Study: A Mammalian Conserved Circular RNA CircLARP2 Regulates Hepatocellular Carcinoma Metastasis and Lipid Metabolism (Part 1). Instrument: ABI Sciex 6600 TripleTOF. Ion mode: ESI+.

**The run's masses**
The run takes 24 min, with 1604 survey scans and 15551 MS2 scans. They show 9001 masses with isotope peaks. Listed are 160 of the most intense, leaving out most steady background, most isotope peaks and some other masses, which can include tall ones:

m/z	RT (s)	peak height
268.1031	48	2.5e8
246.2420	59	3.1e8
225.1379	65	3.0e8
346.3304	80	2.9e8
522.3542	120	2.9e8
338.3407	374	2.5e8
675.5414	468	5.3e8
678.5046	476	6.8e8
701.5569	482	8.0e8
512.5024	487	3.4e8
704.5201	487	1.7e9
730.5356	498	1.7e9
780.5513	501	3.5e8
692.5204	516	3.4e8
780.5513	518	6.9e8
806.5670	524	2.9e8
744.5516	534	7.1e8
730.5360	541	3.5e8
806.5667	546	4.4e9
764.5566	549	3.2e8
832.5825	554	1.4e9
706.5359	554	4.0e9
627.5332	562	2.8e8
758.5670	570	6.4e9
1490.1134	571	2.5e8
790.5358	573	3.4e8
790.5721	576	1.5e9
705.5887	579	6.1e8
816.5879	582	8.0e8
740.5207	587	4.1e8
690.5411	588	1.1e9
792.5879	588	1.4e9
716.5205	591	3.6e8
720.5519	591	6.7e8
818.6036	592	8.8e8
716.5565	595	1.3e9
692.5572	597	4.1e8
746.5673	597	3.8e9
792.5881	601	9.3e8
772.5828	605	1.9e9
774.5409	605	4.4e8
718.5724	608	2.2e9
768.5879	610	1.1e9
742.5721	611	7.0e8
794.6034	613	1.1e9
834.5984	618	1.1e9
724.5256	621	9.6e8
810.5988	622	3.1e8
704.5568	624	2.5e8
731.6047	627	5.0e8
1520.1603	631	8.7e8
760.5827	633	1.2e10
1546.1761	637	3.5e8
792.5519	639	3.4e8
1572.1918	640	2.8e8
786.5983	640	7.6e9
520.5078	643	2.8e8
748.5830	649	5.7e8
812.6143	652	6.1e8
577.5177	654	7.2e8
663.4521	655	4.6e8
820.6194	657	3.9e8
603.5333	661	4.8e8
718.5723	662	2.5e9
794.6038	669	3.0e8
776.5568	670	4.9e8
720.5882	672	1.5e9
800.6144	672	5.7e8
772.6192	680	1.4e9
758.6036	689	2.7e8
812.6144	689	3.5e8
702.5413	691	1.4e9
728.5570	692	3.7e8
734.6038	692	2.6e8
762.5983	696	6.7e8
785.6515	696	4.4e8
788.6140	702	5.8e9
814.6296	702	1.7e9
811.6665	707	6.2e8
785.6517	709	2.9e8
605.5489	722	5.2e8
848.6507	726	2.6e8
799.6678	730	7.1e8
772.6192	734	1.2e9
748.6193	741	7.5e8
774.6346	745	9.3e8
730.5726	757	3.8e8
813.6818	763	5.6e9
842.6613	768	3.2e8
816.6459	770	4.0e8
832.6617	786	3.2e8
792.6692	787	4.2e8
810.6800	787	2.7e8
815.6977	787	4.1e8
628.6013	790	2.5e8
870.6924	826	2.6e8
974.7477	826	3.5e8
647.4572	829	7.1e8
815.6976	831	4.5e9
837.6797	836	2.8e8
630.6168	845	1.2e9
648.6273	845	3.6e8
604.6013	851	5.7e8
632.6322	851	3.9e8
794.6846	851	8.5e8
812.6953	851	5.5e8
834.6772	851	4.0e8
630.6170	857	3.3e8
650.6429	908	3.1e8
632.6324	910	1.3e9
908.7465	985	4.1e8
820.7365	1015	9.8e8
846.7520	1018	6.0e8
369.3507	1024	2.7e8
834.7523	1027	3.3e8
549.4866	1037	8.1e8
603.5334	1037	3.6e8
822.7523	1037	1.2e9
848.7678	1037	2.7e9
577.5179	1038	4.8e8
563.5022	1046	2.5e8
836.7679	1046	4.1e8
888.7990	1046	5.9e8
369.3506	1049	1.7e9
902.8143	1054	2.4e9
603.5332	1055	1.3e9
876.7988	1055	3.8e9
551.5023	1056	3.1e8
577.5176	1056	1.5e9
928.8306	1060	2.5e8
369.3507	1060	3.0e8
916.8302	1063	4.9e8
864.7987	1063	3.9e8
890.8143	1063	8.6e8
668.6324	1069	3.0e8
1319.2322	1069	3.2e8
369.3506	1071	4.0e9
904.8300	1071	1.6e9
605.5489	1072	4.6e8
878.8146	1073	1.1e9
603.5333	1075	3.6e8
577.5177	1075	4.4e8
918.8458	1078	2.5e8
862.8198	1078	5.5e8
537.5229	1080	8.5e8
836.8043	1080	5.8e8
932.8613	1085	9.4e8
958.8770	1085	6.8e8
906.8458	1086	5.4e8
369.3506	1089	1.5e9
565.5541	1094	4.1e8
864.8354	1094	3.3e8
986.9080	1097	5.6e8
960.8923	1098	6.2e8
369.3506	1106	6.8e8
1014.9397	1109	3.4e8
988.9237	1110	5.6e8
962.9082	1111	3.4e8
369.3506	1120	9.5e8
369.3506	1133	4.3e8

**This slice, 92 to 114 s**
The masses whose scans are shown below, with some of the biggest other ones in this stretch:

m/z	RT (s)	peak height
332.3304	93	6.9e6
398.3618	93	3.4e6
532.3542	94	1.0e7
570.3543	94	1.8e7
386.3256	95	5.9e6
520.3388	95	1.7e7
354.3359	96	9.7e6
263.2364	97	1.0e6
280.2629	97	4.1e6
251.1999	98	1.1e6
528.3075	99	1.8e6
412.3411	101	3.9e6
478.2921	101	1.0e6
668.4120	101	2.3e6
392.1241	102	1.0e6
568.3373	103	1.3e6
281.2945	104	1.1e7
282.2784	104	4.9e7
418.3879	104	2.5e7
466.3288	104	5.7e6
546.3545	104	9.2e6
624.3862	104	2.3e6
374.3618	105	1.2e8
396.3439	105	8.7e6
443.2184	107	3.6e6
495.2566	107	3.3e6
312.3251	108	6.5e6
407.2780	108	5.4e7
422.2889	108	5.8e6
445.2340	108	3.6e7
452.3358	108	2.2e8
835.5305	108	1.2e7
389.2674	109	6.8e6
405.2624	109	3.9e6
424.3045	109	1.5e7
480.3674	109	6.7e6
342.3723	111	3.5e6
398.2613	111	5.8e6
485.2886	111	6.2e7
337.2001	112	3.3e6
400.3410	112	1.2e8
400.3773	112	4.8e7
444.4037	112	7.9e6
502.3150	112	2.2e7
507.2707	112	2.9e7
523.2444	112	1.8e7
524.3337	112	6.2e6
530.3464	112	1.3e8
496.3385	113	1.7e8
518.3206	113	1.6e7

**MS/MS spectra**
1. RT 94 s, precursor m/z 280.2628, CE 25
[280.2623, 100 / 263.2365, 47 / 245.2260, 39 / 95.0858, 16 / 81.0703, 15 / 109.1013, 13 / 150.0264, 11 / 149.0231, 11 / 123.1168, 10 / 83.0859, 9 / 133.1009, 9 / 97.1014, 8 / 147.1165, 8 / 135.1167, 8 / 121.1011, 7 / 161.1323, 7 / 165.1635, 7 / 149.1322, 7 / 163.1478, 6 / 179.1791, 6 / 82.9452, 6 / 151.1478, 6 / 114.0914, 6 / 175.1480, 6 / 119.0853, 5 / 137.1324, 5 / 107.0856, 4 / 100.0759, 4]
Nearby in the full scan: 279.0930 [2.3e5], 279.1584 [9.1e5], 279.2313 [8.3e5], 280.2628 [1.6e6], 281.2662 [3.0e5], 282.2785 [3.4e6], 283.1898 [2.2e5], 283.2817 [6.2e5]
Ion formula C18H34NO+; adduct and structure open. Confidence 1.00.
Assigned peaks:
81.0703 = C6H9+ (C12H25NO lost)
83.0859 = C6H11+ (C12H23NO lost)
95.0858 = C7H11+ (C11H23NO lost)
97.1014 = C7H13+ (C11H21NO lost)
100.0759 = C5H10NO+ (C13H24 lost)
107.0856 = C8H11+ (C10H23NO lost)
109.1013 = C8H13+ (C10H21NO lost)
114.0914 = C6H12NO+ (C12H22 lost)
119.0853 = C9H11+
121.1011 = C9H13+ (C9H21NO lost)
123.1168 = C9H15+ (C9H19NO lost)
133.1009 = C10H13+
135.1167 = C10H15+ (C8H19NO lost)
137.1324 = C10H17+ (C8H17NO lost)
147.1165 = C11H15+
149.1322 = C11H17+ (C7H17NO lost)
151.1478 = C11H19+ (C7H15NO lost)
163.1478 = C12H19+ (C6H15NO lost)
165.1635 = C12H21+ (C6H13NO lost)
179.1791 = C13H23+ (C5H11NO lost)
245.2260 = C18H29+ (H2O + NH3 lost)
263.2365 = C18H31O+ (NH3 lost)
280.2623 = C18H34NO+ (precursor)

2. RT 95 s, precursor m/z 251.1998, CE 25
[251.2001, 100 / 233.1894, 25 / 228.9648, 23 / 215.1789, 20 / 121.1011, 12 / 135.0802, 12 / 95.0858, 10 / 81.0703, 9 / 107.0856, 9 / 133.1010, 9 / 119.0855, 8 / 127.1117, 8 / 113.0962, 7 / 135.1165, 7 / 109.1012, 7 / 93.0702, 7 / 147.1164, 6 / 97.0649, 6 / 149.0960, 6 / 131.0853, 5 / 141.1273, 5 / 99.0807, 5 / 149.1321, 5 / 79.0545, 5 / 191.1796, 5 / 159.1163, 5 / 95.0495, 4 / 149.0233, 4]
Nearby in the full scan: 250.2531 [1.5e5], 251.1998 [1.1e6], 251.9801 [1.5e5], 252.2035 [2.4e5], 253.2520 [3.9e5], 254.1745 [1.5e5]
Ion formula C16H27O2+; adduct and structure open. Confidence 1.00.
Assigned peaks:
79.0545 = C6H7+ (C10H20O2 lost)
81.0703 = C6H9+ (C10H18O2 lost)
93.0702 = C7H9+ (C9H18O2 lost)
95.0495 = C6H7O+ (C10H20O lost)
95.0858 = C7H11+ (C9H16O2 lost)
97.0649 = C6H9O+ (C10H18O lost)
99.0807 = C6H11O+ (C10H16O lost)
107.0856 = C8H11+ (C8H16O2 lost)
109.1012 = C8H13+ (C8H14O2 lost)
113.0962 = C7H13O+ (C9H14O lost)
119.0855 = C9H11+ (C7H16O2 lost)
121.1011 = C9H13+ (C7H14O2 lost)
127.1117 = C8H15O+ (C8H12O lost)
131.0853 = C10H11+
133.1010 = C10H13+ (C6H14O2 lost)
135.0802 = C9H11O+ (C7H16O lost)
135.1165 = C10H15+ (C6H12O2 lost)
141.1273 = C9H17O+ (C7H10O lost)
147.1164 = C11H15+ (C5H12O2 lost)
149.0960 = C10H13O+ (C6H14O lost)
149.1321 = C11H17+ (C5H10O2 lost)
191.1796 = C14H23+ (C2H4O2 lost)
215.1789 = C16H23+ (2 H2O lost)
233.1894 = C16H25O+ (H2O lost)
251.2001 = C16H27O2+ (precursor)

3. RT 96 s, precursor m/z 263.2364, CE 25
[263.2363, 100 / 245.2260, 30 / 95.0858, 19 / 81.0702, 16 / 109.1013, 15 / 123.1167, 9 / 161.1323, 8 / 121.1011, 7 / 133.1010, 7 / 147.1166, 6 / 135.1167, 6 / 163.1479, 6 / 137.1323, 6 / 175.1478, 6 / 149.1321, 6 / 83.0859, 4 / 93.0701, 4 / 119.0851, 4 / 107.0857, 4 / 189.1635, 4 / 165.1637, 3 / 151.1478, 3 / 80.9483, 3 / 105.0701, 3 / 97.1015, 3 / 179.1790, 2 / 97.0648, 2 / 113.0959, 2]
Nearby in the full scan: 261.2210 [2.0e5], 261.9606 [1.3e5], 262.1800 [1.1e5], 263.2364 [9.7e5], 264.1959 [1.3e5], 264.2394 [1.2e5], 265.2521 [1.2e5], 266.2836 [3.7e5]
Ion formula C18H31O+; adduct and structure open. Confidence 1.00.
Assigned peaks:
81.0702 = C6H9+ (C12H22O lost)
83.0859 = C6H11+ (C12H20O lost)
93.0701 = C7H9+ (C11H22O lost)
95.0858 = C7H11+ (C11H20O lost)
97.0648 = C6H9O+ (C12H22 lost)
97.1015 = C7H13+ (C11H18O lost)
105.0701 = C8H9+ (C10H22O lost)
107.0857 = C8H11+ (C10H20O lost)
109.1013 = C8H13+ (C10H18O lost)
113.0959 = C7H13O+ (C11H18 lost)
119.0851 = C9H11+ (C9H20O lost)
121.1011 = C9H13+ (C9H18O lost)
123.1167 = C9H15+ (C9H16O lost)
133.1010 = C10H13+ (C8H18O lost)
135.1167 = C10H15+ (C8H16O lost)
137.1323 = C10H17+ (C8H14O lost)
147.1166 = C11H15+ (C7H16O lost)
149.1321 = C11H17+ (C7H14O lost)
151.1478 = C11H19+ (C7H12O lost)
161.1323 = C12H17+ (C6H14O lost)
163.1479 = C12H19+ (C6H12O lost)
165.1637 = C12H21+ (C6H10O lost)
175.1478 = C13H19+ (C5H12O lost)
179.1790 = C13H23+ (C5H8O lost)
189.1635 = C14H21+ (C4H10O lost)
245.2260 = C18H29+ (H2O lost)
263.2363 = C18H31O+ (precursor)

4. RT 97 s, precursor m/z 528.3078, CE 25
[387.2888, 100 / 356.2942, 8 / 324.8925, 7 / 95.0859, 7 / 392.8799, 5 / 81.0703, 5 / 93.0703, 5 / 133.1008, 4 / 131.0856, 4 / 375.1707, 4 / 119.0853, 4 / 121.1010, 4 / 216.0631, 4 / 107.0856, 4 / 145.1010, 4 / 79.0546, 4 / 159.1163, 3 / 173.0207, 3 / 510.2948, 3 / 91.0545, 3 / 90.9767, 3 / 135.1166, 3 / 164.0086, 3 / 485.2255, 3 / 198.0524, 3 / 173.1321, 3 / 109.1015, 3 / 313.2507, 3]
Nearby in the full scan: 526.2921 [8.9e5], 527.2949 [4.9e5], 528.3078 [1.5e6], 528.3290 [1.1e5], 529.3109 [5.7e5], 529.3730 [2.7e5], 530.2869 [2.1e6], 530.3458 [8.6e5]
[M+H]+ of LPE 22:5, C27H46NO7P (rule-based lipid annotation).
Assigned peaks:
81.0703 = C6H9+
93.0703 = C7H9+
95.0859 = C7H11+
131.0856 = C10H11+
133.1008 = C10H13+
356.2942 = C24H38NO+ (C3H9O6P lost)
387.2888 = C25H39O3+ (C2H8NO4P lost)

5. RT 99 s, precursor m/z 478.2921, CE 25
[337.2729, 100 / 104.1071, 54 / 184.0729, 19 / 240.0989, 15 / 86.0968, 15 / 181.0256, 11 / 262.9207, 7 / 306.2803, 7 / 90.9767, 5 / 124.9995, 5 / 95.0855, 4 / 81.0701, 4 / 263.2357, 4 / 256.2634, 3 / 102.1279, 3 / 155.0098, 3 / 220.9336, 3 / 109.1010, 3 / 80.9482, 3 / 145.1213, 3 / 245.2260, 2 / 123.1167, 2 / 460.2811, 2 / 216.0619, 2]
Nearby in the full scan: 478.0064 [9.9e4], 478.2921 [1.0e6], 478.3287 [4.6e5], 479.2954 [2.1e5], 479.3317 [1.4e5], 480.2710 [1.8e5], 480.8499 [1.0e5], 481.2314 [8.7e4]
Ion formula C23H45NO7P+; adduct and structure open. Confidence 0.99. Likely class: Glycerophospholipids.
Assigned peaks:
86.0968 = C5H12N+
95.0855 = C7H11+
104.1071 = C5H14NO+
124.9995 = C2H6O4P+
181.0256 = C5H10O5P+
184.0729 = C5H15NO4P+
240.0989 = C8H19NO5P+
306.2803 = C20H36NO+ (C3H9O6P lost)
337.2729 = C21H37O3+ (C2H8NO4P lost)

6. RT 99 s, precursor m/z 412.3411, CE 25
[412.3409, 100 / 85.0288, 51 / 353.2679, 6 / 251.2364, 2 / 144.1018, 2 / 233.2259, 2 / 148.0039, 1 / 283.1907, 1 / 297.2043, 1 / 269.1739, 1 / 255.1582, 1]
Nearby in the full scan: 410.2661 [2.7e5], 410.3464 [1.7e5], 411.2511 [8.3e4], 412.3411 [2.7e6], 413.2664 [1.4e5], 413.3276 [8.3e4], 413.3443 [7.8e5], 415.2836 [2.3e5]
Lipid: CAR 17:1 (C24H45NO4, [M+H]+).
Assigned peaks:
85.0288 = C4H5O2+
251.2364 = C17H31O+ (C7H15NO3 lost)
353.2679 = C21H37O4+ (C3H9N lost)
412.3409 = C24H46NO4+ (precursor)

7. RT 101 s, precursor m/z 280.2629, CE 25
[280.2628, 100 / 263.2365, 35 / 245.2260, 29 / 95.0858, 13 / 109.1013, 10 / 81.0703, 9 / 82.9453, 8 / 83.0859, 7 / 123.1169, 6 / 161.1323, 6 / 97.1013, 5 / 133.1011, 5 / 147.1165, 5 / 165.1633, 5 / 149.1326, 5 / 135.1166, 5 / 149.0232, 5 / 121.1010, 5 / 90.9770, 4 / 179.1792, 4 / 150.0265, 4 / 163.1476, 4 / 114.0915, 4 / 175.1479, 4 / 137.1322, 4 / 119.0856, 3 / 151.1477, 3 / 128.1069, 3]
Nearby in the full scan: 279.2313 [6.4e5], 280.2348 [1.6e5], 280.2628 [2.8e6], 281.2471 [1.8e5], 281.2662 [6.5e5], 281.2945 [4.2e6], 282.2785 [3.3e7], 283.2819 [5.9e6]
C18H34NO+; most likely C18H33NO as [M+H]+. No structure assigned. Confidence 0.84.
Assigned peaks:
81.0703 = C6H9+ (C12H25NO lost)
83.0859 = C6H11+ (C12H23NO lost)
95.0858 = C7H11+ (C11H23NO lost)
97.1013 = C7H13+ (C11H21NO lost)
109.1013 = C8H13+ (C10H21NO lost)
114.0915 = C6H12NO+ (C12H22 lost)
119.0856 = C9H11+
121.1010 = C9H13+ (C9H21NO lost)
123.1169 = C9H15+ (C9H19NO lost)
128.1069 = C7H14NO+ (C11H20 lost)
133.1011 = C10H13+
135.1166 = C10H15+ (C8H19NO lost)
137.1322 = C10H17+ (C8H17NO lost)
147.1165 = C11H15+
149.1326 = C11H17+ (C7H17NO lost)
151.1477 = C11H19+ (C7H15NO lost)
163.1476 = C12H19+ (C6H15NO lost)
165.1633 = C12H21+ (C6H13NO lost)
179.1792 = C13H23+ (C5H11NO lost)
245.2260 = C18H29+ (H2O + NH3 lost)
263.2365 = C18H31O+ (NH3 lost)
280.2628 = C18H34NO+ (precursor)

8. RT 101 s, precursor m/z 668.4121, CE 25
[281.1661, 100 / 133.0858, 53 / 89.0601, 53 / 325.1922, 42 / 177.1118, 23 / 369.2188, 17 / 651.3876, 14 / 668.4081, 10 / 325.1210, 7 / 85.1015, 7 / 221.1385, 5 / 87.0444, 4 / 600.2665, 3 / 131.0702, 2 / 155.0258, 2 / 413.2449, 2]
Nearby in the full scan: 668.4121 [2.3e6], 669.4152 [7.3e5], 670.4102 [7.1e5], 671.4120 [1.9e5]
Level 3: related to the [M+NH4]+ ion of Nonoxynol-9, CCCCCCCCCc1ccc(OCCOCCOCCOCCOCCOCCOCCOCCOCCO)cc1, with +Cl -H (+33.9610 Da). That gives C33H59ClO10 ([M+NH4]+). The scaffold is a hypothesis.
Assigned peaks:
85.1015 = C6H13+
87.0444 = C4H7O2+
89.0601 = C4H9O2+
131.0702 = C6H11O3+
133.0858 = C6H13O3+
155.0258 = C8H8ClO+
177.1118 = C8H17O4+
221.1385 = C10H21O5+
281.1661 = C17H26ClO+
325.1922 = C19H30ClO2+
651.3876 = C33H60ClO10+ (NH3 lost)
668.4081 = C33H63ClNO10+ (precursor)

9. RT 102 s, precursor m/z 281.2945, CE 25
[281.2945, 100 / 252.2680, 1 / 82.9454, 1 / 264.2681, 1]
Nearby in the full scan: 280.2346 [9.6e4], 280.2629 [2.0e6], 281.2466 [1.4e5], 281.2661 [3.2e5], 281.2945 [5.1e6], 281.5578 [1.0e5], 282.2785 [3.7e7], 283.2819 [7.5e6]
Ion formula C18H37N2+; adduct and structure open. Confidence 0.96.
Assigned peaks:
252.2680 = C17H34N+ (CH3N lost)
264.2681 = C18H34N+ (NH3 lost)
281.2945 = C18H37N2+ (precursor)

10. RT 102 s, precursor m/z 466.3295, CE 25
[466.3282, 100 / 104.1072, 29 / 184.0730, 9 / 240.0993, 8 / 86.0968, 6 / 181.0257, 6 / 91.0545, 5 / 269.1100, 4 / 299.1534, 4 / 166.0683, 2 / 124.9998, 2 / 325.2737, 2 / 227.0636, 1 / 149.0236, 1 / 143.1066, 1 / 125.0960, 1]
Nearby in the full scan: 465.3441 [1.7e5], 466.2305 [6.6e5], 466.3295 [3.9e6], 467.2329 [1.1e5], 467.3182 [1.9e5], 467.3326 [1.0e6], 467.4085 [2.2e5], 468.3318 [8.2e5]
C23H49NO6P+; most likely C23H48NO6P as [M+H]+. No structure assigned. Confidence 0.93.
Assigned peaks:
86.0968 = C5H12N+
91.0545 = C7H7+
104.1072 = C5H14NO+
124.9998 = C2H6O4P+
181.0257 = C5H10O5P+
184.0730 = C5H15NO4P+
240.0993 = C8H19NO5P+
325.2737 = C20H37O3+
466.3282 = C23H49NO6P+ (precursor)

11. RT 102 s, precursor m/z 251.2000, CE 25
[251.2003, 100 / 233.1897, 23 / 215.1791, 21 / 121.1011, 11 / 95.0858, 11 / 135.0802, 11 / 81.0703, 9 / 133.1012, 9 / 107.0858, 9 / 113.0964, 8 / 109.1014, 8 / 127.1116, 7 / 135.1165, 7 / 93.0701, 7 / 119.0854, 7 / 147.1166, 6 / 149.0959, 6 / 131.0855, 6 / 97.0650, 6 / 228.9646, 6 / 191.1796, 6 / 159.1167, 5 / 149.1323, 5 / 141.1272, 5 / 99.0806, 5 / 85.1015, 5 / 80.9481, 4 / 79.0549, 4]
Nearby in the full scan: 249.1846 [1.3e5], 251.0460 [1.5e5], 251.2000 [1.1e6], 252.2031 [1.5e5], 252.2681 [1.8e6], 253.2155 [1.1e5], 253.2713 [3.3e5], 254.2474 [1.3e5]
Ion formula C16H27O2+; adduct and structure open. Confidence 1.00.
Assigned peaks:
79.0549 = C6H7+ (C10H20O2 lost)
81.0703 = C6H9+ (C10H18O2 lost)
85.1015 = C6H13+ (C10H14O2 lost)
93.0701 = C7H9+ (C9H18O2 lost)
95.0858 = C7H11+ (C9H16O2 lost)
97.0650 = C6H9O+ (C10H18O lost)
99.0806 = C6H11O+ (C10H16O lost)
107.0858 = C8H11+ (C8H16O2 lost)
109.1014 = C8H13+ (C8H14O2 lost)
113.0964 = C7H13O+ (C9H14O lost)
119.0854 = C9H11+ (C7H16O2 lost)
121.1011 = C9H13+ (C7H14O2 lost)
127.1116 = C8H15O+ (C8H12O lost)
131.0855 = C10H11+
133.1012 = C10H13+ (C6H14O2 lost)
135.0802 = C9H11O+ (C7H16O lost)
135.1165 = C10H15+ (C6H12O2 lost)
141.1272 = C9H17O+ (C7H10O lost)
147.1166 = C11H15+ (C5H12O2 lost)
149.0959 = C10H13O+ (C6H14O lost)
149.1323 = C11H17+ (C5H10O2 lost)
191.1796 = C14H23+ (C2H4O2 lost)
215.1791 = C16H23+ (2 H2O lost)
233.1897 = C16H25O+ (H2O lost)
251.2003 = C16H27O2+ (precursor)

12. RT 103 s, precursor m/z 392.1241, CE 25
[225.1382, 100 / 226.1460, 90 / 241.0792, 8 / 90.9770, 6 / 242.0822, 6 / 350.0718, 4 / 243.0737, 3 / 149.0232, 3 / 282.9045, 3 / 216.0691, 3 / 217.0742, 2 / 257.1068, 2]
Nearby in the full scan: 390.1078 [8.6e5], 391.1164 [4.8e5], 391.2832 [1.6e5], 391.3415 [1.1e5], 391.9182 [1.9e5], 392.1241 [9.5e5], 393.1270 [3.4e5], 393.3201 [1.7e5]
Formula candidates: C16H21F3N3O3S+ 0.21; C16H23N3NaO5S+ 0.17. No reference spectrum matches.

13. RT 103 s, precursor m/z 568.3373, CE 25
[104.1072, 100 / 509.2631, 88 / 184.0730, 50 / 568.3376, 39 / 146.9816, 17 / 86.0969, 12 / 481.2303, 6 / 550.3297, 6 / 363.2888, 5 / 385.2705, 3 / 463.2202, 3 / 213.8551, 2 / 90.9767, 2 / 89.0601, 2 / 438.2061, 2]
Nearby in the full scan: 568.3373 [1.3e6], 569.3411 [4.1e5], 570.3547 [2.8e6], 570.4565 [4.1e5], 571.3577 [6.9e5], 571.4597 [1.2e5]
A weak lead: LPC 22:6, C30H50NO7P, [M+H]+. Confidence 0.53.
Assigned peaks:
86.0969 = C5H12N+
104.1072 = C5H14NO+
184.0730 = C5H15NO4P+
363.2888 = C23H39O3+
550.3297 = C30H49NO6P+ (H2O lost)
568.3376 = C30H51NO7P+ (precursor)

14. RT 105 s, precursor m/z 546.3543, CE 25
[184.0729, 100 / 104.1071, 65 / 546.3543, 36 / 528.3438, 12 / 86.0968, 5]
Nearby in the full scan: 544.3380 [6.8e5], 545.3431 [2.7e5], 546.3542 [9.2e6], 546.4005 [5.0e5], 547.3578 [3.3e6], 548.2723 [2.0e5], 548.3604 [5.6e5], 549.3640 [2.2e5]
Lipid: LPC 20:3 (C28H52NO7P, [M+H]+).
Assigned peaks:
86.0968 = C5H12N+
104.1071 = C5H14NO+
184.0729 = C5H15NO4P+
528.3438 = C28H51NO6P+ (H2O lost)
546.3543 = C28H53NO7P+ (precursor)

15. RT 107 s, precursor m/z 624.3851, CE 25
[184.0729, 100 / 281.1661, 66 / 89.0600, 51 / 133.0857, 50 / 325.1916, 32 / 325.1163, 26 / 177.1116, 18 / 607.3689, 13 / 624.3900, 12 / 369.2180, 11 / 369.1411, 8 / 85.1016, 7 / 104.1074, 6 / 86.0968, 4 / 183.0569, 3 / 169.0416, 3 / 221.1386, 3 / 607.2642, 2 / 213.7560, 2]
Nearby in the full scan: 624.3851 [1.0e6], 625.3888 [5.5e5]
A weak lead: PC 22:1;O2, C30H58NO10P, [M+H]+. This spectrum alone may not be enough to confirm it. Confidence 0.60.
Assigned peaks:
85.1016 = C6H13+
89.0600 = C4H9O2+
104.1074 = C5H14NO+
133.0857 = C6H13O3+
177.1116 = C8H17O4+
184.0729 = C5H15NO4P+
325.1163 = C15H19NO7+•
624.3900 = C30H59NO10P+ (precursor)

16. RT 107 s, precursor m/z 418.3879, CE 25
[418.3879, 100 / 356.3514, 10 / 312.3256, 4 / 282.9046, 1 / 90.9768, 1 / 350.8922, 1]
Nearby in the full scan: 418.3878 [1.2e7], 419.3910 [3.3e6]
Best ion formula, uncertain: C24H52NO4+. This scan alone may not settle the call.

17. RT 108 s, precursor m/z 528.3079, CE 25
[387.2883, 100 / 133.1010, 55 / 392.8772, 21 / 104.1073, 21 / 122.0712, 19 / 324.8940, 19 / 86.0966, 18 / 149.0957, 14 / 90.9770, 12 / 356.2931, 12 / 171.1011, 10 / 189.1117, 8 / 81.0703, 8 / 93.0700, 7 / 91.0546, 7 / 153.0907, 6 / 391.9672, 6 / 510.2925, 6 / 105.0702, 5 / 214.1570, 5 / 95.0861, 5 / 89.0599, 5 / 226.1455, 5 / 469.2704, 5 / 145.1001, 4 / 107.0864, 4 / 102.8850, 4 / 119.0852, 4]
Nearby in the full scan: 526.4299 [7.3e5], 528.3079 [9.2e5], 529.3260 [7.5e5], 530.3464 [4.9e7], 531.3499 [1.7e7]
LPE 22:5, C27H46NO7P, [M+H]+; lysophosphatidylethanolamine by its class-specific fragments.
Assigned peaks:
81.0703 = C6H9+
91.0546 = C7H7+
93.0700 = C7H9+
95.0861 = C7H11+
105.0702 = C8H9+
133.1010 = C10H13+
149.0957 = C10H13O+
153.0907 = C9H13O2+
171.1011 = C9H15O3+
189.1117 = C9H17O4+
469.2704 = C25H42O6P+ (C2H5NO lost)

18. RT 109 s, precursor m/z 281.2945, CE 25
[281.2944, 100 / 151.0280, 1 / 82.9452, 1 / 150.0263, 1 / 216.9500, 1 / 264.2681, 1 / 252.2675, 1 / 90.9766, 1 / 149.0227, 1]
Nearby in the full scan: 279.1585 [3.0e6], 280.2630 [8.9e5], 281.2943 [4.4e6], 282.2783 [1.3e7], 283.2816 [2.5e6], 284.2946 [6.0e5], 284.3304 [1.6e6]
Ion formula C18H37N2+; adduct and structure open. This scan alone may not settle the call.

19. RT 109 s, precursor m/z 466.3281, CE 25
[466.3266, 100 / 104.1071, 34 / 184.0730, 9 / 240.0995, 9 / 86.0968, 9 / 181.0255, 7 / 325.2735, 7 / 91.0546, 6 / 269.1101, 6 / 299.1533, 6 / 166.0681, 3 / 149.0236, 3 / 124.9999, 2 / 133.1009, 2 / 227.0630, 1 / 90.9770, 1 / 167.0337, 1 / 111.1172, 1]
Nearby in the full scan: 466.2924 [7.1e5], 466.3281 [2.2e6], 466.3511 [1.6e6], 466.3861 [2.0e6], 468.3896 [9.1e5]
Formula candidates: C23H49NO6P+ 0.65. The first would be C23H48NO6P as [M+H]+. Under C23H49NO6P+: fragments: 325.2735 C20H37O3+, 240.0995 C8H19NO5P+, 184.0730 C5H15NO4P+, 181.0255 C5H10O5P+, 149.0236 C8H5O3+, 133.1009 C10H13+, 124.9999 C2H6O4P+, 104.1071 C5H14NO+, 91.0546 C7H7+, 86.0968 C5H12N+. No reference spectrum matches. The spectrum may be mixed.

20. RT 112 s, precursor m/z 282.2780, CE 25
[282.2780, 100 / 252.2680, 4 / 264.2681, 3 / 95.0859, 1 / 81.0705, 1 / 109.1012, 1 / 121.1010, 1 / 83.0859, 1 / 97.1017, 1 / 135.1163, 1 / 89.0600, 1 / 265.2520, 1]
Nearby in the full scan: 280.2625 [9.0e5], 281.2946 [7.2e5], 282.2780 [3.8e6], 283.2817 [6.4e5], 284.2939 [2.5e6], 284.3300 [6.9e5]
Ion formula C18H36NO+; adduct and structure open. Possibly formed in the source. Confidence 1.00.
Assigned peaks:
81.0705 = C6H9+
83.0859 = C6H11+ (C12H25NO lost)
95.0859 = C7H11+ (C11H25NO lost)
97.1017 = C7H13+ (C11H23NO lost)
109.1012 = C8H13+ (C10H23NO lost)
121.1010 = C9H13+
135.1163 = C10H15+
252.2680 = C17H34N+ (CH2O lost)
264.2681 = C18H34N+ (H2O lost)
265.2520 = C18H33O+ (NH3 lost)
282.2780 = C18H36NO+ (precursor)

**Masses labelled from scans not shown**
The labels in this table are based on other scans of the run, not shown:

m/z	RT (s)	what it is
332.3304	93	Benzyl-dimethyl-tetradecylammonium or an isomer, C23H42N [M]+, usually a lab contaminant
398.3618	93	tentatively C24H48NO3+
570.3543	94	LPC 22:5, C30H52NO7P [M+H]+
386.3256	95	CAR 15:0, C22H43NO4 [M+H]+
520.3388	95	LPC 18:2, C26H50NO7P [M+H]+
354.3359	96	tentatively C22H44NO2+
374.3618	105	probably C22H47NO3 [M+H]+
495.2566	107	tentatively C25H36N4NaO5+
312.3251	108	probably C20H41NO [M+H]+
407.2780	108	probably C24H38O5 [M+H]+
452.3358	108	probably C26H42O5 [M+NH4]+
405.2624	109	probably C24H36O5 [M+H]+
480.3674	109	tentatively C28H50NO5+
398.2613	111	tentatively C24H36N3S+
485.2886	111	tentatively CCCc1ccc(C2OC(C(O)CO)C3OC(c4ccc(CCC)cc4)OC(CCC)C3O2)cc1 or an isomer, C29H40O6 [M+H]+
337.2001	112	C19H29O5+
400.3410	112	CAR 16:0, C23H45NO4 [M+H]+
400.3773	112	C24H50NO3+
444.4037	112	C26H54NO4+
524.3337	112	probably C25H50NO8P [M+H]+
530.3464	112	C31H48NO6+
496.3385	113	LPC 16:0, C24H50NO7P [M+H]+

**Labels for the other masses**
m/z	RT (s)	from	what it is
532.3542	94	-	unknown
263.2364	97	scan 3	C18H31O+
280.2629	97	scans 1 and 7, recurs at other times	probably C18H33NO [M+H]+ (perhaps background, or a peak's tail)
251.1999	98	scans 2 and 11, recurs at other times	C16H27O2+ (perhaps background, or a peak's tail)
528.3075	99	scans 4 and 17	LPE 22:5, C27H46NO7P [M+H]+
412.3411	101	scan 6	CAR 17:1, C24H45NO4 [M+H]+
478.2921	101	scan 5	C23H45NO7P+
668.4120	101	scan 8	probably C33H59ClO10 [M+NH4]+
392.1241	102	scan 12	unknown
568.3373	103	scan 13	tentatively LPC 22:6, C30H50NO7P [M+H]+
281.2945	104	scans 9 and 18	C18H37N2+
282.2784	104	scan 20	C18H36NO+
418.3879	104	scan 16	tentatively C24H52NO4+
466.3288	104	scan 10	probably C23H48NO6P [M+H]+
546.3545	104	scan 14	LPC 20:3, C28H52NO7P [M+H]+
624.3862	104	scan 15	tentatively PC 22:1;O2, C30H58NO10P [M+H]+
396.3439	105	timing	probably [M+Na]+ of the molecule that gives 374.3618 (C22H47NO3)
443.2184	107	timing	probably [M+K]+ of the molecule that gives 405.2624 (C24H36O5)
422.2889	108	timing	probably [M+NH4]+ of the molecule that gives 405.2624 (C24H36O5)
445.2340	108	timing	probably [M+K]+ of the molecule that gives 407.2780 (C24H38O5)
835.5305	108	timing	probably [2M+Na]+ of the molecule that gives 407.2780 (C24H38O5)
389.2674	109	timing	probably [M+H-H2O]+ of the molecule that gives 407.2780 (C24H38O5)
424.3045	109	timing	probably [M+NH4]+ of the molecule that gives 407.2780 (C24H38O5)
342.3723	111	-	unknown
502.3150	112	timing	probably [M+NH4]+ of the molecule that gives 485.2886 (C29H40O6)
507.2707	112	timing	probably [M+Na]+ of the molecule that gives 485.2886 (C29H40O6)
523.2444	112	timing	probably [M+K]+ of the molecule that gives 485.2886 (C29H40O6)
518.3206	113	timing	probably [M+Na]+ of the molecule that gives 496.3385 (LPC 16:0)

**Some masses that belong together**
- At 105 s, 2 masses probably come from one molecule, C22H47NO3: 374.3618 [M+H]+ and 396.3439 [M+Na]+.
- At 108 s, 5 masses probably come from one molecule, C24H38O5: 407.2780 [M+H]+, 424.3045 [M+NH4]+, 445.2340 [M+K]+, 389.2674 [M+H-H2O]+ and 835.5305 [2M+Na]+.
- At 109 s, 3 masses probably come from one molecule, C24H36O5: 405.2624 [M+H]+, 422.2889 [M+NH4]+ and 443.2184 [M+K]+.
- At 111 s, 4 masses probably come from one molecule, tentatively CCCc1ccc(C2OC(C(O)CO)C3OC(c4ccc(CCC)cc4)OC(CCC)C3O2)cc1 or an isomer (C29H40O6): 485.2886 [M+H]+, 507.2707 [M+Na]+, 502.3150 [M+NH4]+ and 523.2444 [M+K]+.
- At 113 s, 2 masses probably come from one molecule, LPC 16:0 (C24H50NO7P): 496.3385 [M+H]+ and 518.3206 [M+Na]+.